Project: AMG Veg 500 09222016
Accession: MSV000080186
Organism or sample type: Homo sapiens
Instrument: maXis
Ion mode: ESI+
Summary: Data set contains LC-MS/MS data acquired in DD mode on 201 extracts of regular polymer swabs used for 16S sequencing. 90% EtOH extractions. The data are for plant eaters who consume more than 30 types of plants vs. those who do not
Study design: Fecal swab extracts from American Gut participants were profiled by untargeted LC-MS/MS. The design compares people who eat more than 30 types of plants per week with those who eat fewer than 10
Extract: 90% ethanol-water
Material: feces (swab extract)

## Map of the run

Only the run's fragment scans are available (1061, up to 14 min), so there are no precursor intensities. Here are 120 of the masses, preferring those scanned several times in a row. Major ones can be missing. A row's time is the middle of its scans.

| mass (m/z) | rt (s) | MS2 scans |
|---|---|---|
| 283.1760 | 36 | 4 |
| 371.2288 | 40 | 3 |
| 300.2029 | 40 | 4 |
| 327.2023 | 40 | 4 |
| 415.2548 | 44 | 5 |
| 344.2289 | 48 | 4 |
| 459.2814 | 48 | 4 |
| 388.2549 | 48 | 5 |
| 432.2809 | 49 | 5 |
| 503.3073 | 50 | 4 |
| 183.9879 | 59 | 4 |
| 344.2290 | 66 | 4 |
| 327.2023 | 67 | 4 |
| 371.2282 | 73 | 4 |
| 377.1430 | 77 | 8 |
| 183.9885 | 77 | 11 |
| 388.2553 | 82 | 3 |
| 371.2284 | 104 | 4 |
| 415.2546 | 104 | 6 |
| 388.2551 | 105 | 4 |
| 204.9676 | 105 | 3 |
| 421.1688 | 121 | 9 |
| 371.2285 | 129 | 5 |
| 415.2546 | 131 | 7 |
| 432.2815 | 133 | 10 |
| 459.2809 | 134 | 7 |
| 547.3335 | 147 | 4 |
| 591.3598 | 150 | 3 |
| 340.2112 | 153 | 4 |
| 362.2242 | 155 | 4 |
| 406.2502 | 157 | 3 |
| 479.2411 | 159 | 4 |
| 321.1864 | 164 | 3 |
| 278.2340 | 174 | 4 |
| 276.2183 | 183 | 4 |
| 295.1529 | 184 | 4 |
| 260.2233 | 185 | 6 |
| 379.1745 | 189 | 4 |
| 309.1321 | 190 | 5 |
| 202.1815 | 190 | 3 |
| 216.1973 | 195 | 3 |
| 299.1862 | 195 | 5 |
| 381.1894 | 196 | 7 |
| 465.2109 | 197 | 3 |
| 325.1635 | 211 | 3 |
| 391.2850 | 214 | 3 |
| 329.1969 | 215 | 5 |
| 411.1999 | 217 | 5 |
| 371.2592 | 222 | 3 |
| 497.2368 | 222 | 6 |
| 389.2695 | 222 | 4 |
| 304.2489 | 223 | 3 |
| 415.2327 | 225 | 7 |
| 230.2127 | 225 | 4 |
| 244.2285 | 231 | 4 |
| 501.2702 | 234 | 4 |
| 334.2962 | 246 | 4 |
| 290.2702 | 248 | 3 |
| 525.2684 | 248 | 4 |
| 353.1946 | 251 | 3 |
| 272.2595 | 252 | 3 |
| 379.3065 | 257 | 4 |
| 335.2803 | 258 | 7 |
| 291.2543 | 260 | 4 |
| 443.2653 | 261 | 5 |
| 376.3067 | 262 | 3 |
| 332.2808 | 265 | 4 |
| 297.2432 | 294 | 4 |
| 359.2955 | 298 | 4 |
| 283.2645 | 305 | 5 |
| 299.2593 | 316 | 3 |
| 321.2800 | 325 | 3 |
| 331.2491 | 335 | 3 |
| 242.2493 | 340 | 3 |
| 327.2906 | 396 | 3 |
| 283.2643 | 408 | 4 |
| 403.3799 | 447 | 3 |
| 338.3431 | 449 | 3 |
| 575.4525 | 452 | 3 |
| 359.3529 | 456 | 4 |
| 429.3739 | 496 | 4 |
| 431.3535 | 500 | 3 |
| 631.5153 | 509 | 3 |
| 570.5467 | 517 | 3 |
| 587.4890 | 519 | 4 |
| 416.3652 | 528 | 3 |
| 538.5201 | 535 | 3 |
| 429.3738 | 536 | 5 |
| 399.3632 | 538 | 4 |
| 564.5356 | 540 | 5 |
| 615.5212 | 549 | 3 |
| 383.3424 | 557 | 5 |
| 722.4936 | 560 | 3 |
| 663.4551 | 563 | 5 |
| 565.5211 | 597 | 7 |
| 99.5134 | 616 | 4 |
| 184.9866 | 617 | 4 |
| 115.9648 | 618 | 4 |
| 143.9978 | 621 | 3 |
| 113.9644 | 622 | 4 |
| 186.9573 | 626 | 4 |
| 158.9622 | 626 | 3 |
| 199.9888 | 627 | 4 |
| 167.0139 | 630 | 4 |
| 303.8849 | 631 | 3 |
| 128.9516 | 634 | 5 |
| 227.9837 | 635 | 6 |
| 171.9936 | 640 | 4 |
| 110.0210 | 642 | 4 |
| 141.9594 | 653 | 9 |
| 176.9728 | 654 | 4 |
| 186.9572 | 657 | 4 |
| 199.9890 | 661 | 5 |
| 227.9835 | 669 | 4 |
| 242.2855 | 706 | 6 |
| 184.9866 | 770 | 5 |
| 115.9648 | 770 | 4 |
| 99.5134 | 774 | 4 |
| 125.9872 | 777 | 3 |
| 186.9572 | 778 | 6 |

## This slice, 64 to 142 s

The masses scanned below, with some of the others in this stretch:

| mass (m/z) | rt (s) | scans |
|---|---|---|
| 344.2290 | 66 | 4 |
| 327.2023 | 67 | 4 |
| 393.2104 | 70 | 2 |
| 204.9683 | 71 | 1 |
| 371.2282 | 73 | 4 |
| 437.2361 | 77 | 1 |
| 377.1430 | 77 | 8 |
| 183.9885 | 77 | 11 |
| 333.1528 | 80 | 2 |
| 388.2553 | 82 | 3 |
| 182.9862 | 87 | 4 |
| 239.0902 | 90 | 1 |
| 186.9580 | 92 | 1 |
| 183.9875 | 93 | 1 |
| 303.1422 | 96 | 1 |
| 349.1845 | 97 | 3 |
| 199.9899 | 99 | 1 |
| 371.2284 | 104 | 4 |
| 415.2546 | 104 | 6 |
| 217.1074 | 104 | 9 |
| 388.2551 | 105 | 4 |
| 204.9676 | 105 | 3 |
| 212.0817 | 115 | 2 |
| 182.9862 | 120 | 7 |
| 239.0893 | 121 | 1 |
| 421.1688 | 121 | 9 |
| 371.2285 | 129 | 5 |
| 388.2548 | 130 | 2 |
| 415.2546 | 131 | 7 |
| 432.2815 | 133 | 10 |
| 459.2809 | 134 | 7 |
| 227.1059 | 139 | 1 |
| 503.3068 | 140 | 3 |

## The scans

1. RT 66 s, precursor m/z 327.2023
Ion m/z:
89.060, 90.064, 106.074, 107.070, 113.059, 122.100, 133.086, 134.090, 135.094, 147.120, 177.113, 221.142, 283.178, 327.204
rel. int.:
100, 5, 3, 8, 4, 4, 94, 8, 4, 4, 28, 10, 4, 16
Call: Tentatively heptaethylene glycol, OCCOCCOCCOCCOCCOCCOCCO (C14H30O8, [M+H]+). A better scan would help confirm this.
Candidates for C14H30O8 [M+H]+, with the chance of each:
- heptaethylene glycol, OCCOCCOCCOCCOCCOCCOCCO, p=0.54
- CCOC(O)COCCOCCOCCOCCOCCO, p=0.03
- none of these, p=0.43
Annotated peaks:
- m/z 327.204 precursor
- m/z 283.178 C12H27O7+
- m/z 177.113 C8H17O4+
- m/z 133.086 C6H13O3+
- m/z 89.060 C4H9O2+

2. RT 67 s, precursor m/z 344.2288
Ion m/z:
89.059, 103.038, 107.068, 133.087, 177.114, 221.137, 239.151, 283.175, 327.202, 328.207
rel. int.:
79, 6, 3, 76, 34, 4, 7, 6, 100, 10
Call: Elutes with scan 1, and the two masses fit one molecule, C14H30O8, as [M+H]+ there and [M+NH4]+ here. heptaethylene glycol, OCCOCCOCCOCCOCCOCCOCCO or a close isomer (C14H30O8, [M+NH4]+). Likely class: Organooxygen compounds.
Candidates for C14H30O8 [M+NH4]+, with the chance of each:
- heptaethylene glycol, OCCOCCOCCOCCOCCOCCOCCO, p=0.47
- none of these, p=0.53
Annotated peaks:
- m/z 327.202 C14H31O8+
- m/z 239.151 C10H23O6+
- m/z 133.087 C6H13O3+
- m/z 89.059 C4H9O2+

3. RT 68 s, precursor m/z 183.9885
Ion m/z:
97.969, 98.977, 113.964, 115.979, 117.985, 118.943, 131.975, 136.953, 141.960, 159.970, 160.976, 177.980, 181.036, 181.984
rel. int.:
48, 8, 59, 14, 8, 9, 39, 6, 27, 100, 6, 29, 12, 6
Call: Likely inorganic or metal-containing ion.

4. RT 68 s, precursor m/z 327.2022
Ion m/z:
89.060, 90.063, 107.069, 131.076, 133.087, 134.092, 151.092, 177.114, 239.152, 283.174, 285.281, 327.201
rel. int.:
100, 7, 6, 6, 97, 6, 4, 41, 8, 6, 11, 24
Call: Comes out with scan 2, and the two masses fit one molecule, C14H30O8, as [M+NH4]+ there and [M+H]+ here. Tentatively heptaethylene glycol, OCCOCCOCCOCCOCCOCCOCCO (C14H30O8, [M+H]+). A better scan would help confirm this.
Candidates for C14H30O8 [M+H]+, with the chance of each:
- heptaethylene glycol, OCCOCCOCCOCCOCCOCCOCCO, p=0.54
- CCOC(O)COCCOCCOCCOCCOCCO, p=0.04
- none of these, p=0.42
Annotated peaks:
- m/z 327.201 precursor
- m/z 177.114 C8H17O4+
- m/z 133.087 C6H13O3+
- m/z 89.060 C4H9O2+

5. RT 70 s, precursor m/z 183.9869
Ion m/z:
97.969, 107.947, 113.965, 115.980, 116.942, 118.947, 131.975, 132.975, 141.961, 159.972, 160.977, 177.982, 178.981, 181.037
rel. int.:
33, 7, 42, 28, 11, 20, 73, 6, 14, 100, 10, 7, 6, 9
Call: Likely inorganic or metal-containing ion.

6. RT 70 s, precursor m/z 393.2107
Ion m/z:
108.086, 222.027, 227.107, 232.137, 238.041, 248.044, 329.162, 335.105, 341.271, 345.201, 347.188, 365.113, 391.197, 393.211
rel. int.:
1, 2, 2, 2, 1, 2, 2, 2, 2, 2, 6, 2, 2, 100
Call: Best ion formula, uncertain: C16H34NaO9+. This ion alone may not settle the call.

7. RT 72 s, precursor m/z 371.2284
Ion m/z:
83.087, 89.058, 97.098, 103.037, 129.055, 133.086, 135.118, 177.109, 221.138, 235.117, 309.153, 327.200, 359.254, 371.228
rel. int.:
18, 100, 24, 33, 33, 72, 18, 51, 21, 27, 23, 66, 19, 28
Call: Best ion formula, uncertain: C16H35O9+. A better scan would help confirm this.

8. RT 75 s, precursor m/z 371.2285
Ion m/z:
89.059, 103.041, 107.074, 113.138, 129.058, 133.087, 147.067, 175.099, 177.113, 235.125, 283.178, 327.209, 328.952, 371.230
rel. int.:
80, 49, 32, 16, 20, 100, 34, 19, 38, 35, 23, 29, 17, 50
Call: Best ion formula, uncertain: C16H35O9+. Much of the strong signal is not assigned to this ion.

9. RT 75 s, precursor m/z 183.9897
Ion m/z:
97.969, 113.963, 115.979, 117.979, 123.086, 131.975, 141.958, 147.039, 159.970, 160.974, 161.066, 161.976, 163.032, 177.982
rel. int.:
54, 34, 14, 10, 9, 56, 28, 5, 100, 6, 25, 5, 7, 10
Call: Likely inorganic or metal-containing ion.

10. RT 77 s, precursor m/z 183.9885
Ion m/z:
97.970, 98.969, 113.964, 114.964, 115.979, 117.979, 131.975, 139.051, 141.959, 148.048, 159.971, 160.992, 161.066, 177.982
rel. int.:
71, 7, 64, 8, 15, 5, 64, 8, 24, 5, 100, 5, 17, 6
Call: Likely inorganic or metal-containing ion.

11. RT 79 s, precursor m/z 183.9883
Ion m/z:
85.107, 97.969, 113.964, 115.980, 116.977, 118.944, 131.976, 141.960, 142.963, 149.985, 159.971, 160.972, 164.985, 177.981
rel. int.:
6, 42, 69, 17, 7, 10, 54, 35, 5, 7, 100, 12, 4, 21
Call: Likely inorganic or metal-containing ion.

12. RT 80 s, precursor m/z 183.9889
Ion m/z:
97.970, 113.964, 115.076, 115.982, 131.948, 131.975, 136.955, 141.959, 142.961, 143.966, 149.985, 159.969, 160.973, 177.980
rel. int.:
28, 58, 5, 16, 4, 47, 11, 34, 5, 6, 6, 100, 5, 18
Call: Likely inorganic or metal-containing ion.

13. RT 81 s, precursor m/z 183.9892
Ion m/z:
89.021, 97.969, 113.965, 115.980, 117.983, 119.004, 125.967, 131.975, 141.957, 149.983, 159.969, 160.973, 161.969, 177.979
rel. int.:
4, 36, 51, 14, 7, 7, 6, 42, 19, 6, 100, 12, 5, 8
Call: Likely inorganic or metal-containing ion.

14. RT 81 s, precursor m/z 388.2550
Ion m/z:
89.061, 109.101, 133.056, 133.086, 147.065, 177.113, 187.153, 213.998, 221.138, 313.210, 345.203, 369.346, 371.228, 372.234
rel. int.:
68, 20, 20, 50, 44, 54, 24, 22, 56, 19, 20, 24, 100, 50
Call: [M+NH4]+ of C16H34O9, probably Octaethylene glycol, OCCOCCOCCOCCOCCOCCOCCOCCO.

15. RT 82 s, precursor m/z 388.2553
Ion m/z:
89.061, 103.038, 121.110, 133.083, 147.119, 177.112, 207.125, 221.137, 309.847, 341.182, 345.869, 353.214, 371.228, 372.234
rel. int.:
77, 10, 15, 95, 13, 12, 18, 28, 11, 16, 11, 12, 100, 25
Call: [M+NH4]+ of C16H34O9, probably Octaethylene glycol, OCCOCCOCCOCCOCCOCCOCCOCCO.

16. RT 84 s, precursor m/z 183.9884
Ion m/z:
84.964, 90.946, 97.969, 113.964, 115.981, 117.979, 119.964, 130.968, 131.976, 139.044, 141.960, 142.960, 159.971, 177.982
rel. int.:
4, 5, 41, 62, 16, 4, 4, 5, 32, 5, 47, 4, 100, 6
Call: Likely inorganic or metal-containing ion.

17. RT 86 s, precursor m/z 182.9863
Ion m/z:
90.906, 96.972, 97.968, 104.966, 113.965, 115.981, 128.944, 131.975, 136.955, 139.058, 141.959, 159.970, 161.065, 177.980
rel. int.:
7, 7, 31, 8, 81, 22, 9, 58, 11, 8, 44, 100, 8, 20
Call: Likely inorganic or metal-containing ion.

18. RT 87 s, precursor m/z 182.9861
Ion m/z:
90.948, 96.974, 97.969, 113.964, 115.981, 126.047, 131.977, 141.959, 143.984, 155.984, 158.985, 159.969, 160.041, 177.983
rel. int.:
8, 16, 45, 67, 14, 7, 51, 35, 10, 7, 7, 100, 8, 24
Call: Likely inorganic or metal-containing ion.

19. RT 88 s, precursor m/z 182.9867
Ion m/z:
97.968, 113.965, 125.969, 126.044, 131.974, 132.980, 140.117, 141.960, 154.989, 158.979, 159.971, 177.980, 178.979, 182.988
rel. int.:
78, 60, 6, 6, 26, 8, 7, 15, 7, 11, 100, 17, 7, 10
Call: Likely inorganic or metal-containing ion.

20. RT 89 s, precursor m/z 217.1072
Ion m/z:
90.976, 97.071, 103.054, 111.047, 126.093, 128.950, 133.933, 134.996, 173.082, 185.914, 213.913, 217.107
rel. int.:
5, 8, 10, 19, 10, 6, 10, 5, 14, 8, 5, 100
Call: Low-mass fragments fit 126.093 C7H12NO+.

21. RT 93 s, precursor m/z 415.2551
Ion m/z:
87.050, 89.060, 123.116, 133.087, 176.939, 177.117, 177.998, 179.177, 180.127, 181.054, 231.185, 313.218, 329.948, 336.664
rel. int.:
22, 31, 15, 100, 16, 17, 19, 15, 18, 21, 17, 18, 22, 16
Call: [M+H]+ of C18H38O10, probably Nonaethylene glycol, OCCOCCOCCOCCOCCOCCOCCOCCOCCO. Much of the strong signal is not assigned to this ion.

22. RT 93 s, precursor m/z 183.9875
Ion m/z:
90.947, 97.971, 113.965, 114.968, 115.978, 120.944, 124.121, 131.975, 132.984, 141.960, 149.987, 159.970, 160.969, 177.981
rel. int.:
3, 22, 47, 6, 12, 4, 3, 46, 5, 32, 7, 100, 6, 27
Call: Likely inorganic or metal-containing ion.

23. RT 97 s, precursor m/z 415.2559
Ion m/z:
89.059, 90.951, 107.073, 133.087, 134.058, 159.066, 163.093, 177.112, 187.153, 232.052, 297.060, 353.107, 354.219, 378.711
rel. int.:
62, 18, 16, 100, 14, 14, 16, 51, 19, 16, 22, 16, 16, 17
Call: Tentatively Nonaethylene glycol, OCCOCCOCCOCCOCCOCCOCCOCCOCCO (C18H38O10, [M+H]+).

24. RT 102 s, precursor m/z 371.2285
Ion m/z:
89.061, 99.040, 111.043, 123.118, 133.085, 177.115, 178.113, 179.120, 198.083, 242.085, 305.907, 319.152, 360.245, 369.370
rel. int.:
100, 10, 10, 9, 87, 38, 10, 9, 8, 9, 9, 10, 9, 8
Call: Best ion formula, uncertain: C16H35O9+. A better scan would help confirm this.

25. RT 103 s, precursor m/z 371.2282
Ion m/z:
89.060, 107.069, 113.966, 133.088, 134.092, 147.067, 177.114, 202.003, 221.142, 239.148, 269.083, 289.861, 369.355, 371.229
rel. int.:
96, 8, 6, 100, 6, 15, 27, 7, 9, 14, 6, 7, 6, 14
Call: Best ion formula, uncertain: C16H35O9+. A better scan would help confirm this. Much of the strong signal is not assigned to this ion.

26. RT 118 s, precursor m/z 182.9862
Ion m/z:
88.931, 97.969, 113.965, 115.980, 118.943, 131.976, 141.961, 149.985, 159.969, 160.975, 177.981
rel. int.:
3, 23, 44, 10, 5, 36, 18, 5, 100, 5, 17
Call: Likely inorganic or metal-containing ion.

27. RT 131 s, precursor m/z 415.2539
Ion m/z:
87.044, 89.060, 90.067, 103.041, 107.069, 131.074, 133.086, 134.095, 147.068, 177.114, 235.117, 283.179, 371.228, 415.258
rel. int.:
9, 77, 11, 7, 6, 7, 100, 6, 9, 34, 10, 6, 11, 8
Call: [M+H]+ of C18H38O10, probably Nonaethylene glycol, OCCOCCOCCOCCOCCOCCOCCOCCOCCO. Likely class: Organooxygen compounds. A better scan would help confirm this.
Candidates for C18H38O10 [M+H]+, with the chance of each:
- Nonaethylene glycol, OCCOCCOCCOCCOCCOCCOCCOCCOCCO, p=0.90
- none of these, p=0.10
Annotated peaks:
- m/z 415.258 precursor
- m/z 371.228 C16H35O9+
- m/z 133.086 C6H13O3+ (piece *CCOCCOCCO)
- m/z 89.060 C4H9O2+ (piece *CCOCCO)
- m/z 87.044 C4H7O2+

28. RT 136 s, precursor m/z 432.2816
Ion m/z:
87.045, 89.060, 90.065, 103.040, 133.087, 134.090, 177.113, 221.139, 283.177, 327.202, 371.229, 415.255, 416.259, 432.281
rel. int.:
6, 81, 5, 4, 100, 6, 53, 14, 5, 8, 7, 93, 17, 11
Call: Comes out with scan 27, and together they fit one molecule, C18H38O10, as [M+H]+ there and [M+NH4]+ here. [M+NH4]+ of C18H38O10, probably Nonaethylene glycol, OCCOCCOCCOCCOCCOCCOCCOCCOCCO. Likely class: Organooxygen compounds.
Candidates for C18H38O10 [M+NH4]+, with the chance of each:
- Nonaethylene glycol, OCCOCCOCCOCCOCCOCCOCCOCCOCCO, p=0.86
- none of these, p=0.14
Annotated peaks:
- m/z 432.281 precursor
- m/z 415.255 C18H39O10+
- m/z 371.229 C16H35O9+ (piece *OCCOCCOCCOCCOCCOCCOCCOCCO)
- m/z 327.202 C14H31O8+ (piece *OCCOCCOCCOCCOCCOCCOCCO)
- m/z 283.177 C12H27O7+ (piece *OCCOCCOCCOCCOCCOCCO)
- m/z 221.139 C10H21O5+ (piece *CCOCCOCCOCCOCCO)
- m/z 177.113 C8H17O4+ (piece *CCOCCOCCOCCO)
- m/z 133.087 C6H13O3+ (piece *CCOCCOCCO)
- m/z 103.040 C4H7O3+
- m/z 89.060 C4H9O2+ (piece *CCOCCO)
- m/z 87.045 C4H7O2+

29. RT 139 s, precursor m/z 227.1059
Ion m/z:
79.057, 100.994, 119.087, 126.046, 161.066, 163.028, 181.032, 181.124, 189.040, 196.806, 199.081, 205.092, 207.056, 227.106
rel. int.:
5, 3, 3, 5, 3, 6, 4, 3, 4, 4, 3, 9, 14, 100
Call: Low-mass fragments fit 119.087 C9H11+.

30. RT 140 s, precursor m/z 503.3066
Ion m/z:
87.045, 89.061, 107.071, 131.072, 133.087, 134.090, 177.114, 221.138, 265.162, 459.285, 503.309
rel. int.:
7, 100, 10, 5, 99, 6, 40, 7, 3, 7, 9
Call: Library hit: undecaethylene glycol; C22H46O12; [M+H]+; O(CCOCCOCCO)CCOCCOCCOCCOCCOCCOCCOCCO. Belongs to Organic oxygen compounds > Organooxygen compounds.
Annotated peaks:
- m/z 503.309 precursor
- m/z 459.285 C20H43O11+
- m/z 177.114 C8H17O4+ (piece *CCOCCOCCOCCO)
- m/z 133.087 C6H13O3+ (piece *CCOCCOCCO)
- m/z 131.072 C6H11O3+
- m/z 107.071 C4H11O3+ (piece *OCCOCCO)
- m/z 89.061 C4H9O2+ (piece *CCOCCO)
- m/z 87.045 C4H7O2+

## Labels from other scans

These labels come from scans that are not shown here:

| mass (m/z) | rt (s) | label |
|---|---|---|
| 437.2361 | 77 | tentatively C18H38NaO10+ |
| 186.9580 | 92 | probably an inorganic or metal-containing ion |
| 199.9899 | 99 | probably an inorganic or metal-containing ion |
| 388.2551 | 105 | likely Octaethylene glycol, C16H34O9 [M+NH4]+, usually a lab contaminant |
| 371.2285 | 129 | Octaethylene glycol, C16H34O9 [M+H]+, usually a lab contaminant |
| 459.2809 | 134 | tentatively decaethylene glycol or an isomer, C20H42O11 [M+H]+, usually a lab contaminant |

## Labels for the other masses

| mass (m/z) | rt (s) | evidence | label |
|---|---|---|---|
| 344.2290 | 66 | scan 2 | heptaethylene glycol or an isomer, C14H30O8 [M+NH4]+, usually a lab contaminant |
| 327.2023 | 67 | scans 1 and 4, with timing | probably [M+H]+ of the molecule that gives 344.2290 (heptaethylene glycol or an isomer), usually a lab contaminant |
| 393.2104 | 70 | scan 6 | tentatively C16H34NaO9+ |
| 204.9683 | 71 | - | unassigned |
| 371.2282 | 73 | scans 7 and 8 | tentatively C16H35O9+ |
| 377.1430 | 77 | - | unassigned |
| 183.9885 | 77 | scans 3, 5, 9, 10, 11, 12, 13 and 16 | probably an inorganic or metal-containing ion |
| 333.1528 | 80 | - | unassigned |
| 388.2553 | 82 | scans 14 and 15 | likely Octaethylene glycol, C16H34O9 [M+NH4]+, usually a lab contaminant |
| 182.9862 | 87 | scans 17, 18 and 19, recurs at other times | probably an inorganic or metal-containing ion (perhaps background, or a peak's tail) |
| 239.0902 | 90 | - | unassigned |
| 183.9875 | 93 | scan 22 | probably an inorganic or metal-containing ion |
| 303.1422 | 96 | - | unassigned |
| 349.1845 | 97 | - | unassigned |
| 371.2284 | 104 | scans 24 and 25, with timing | probably [M+H]+ of the molecule that gives 388.2551 (likely Octaethylene glycol), usually a lab contaminant |
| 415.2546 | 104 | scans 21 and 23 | likely Nonaethylene glycol, C18H38O10 [M+H]+ (the spectrum may be mixed), usually a lab contaminant |
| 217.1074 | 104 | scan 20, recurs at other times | unassigned (perhaps background, or a peak's tail) |
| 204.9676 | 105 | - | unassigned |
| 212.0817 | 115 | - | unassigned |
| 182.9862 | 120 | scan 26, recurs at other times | probably an inorganic or metal-containing ion (perhaps background, or a peak's tail) |
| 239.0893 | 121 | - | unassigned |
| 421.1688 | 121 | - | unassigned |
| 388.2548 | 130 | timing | probably [M+NH4]+ of the molecule that gives 371.2285 (Octaethylene glycol), usually a lab contaminant |
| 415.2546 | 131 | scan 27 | likely Nonaethylene glycol, C18H38O10 [M+H]+, usually a lab contaminant |
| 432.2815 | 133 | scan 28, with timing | probably [M+NH4]+ of the molecule that gives 415.2546 (likely Nonaethylene glycol), usually a lab contaminant |
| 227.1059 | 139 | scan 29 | unassigned |
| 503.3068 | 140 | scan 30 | putatively undecaethylene glycol, C22H46O12 [M+H]+, usually a lab contaminant |

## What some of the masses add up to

- At 66 s, 2 masses probably come from one molecule, heptaethylene glycol or an isomer (C14H30O8), usually a lab contaminant: 344.2290 [M+NH4]+ and 327.2023 [M+H]+.
- At 105 s, 2 masses probably come from one molecule, likely Octaethylene glycol (C16H34O9), usually a lab contaminant: 388.2551 [M+NH4]+ and 371.2284 [M+H]+.
- At 129 s, 2 masses probably come from one molecule, Octaethylene glycol (C16H34O9), usually a lab contaminant: 371.2285 [M+H]+ and 388.2548 [M+NH4]+.
- At 131 s, 2 masses probably come from one molecule, likely Nonaethylene glycol (C18H38O10), usually a lab contaminant: 415.2546 [M+H]+ and 432.2815 [M+NH4]+.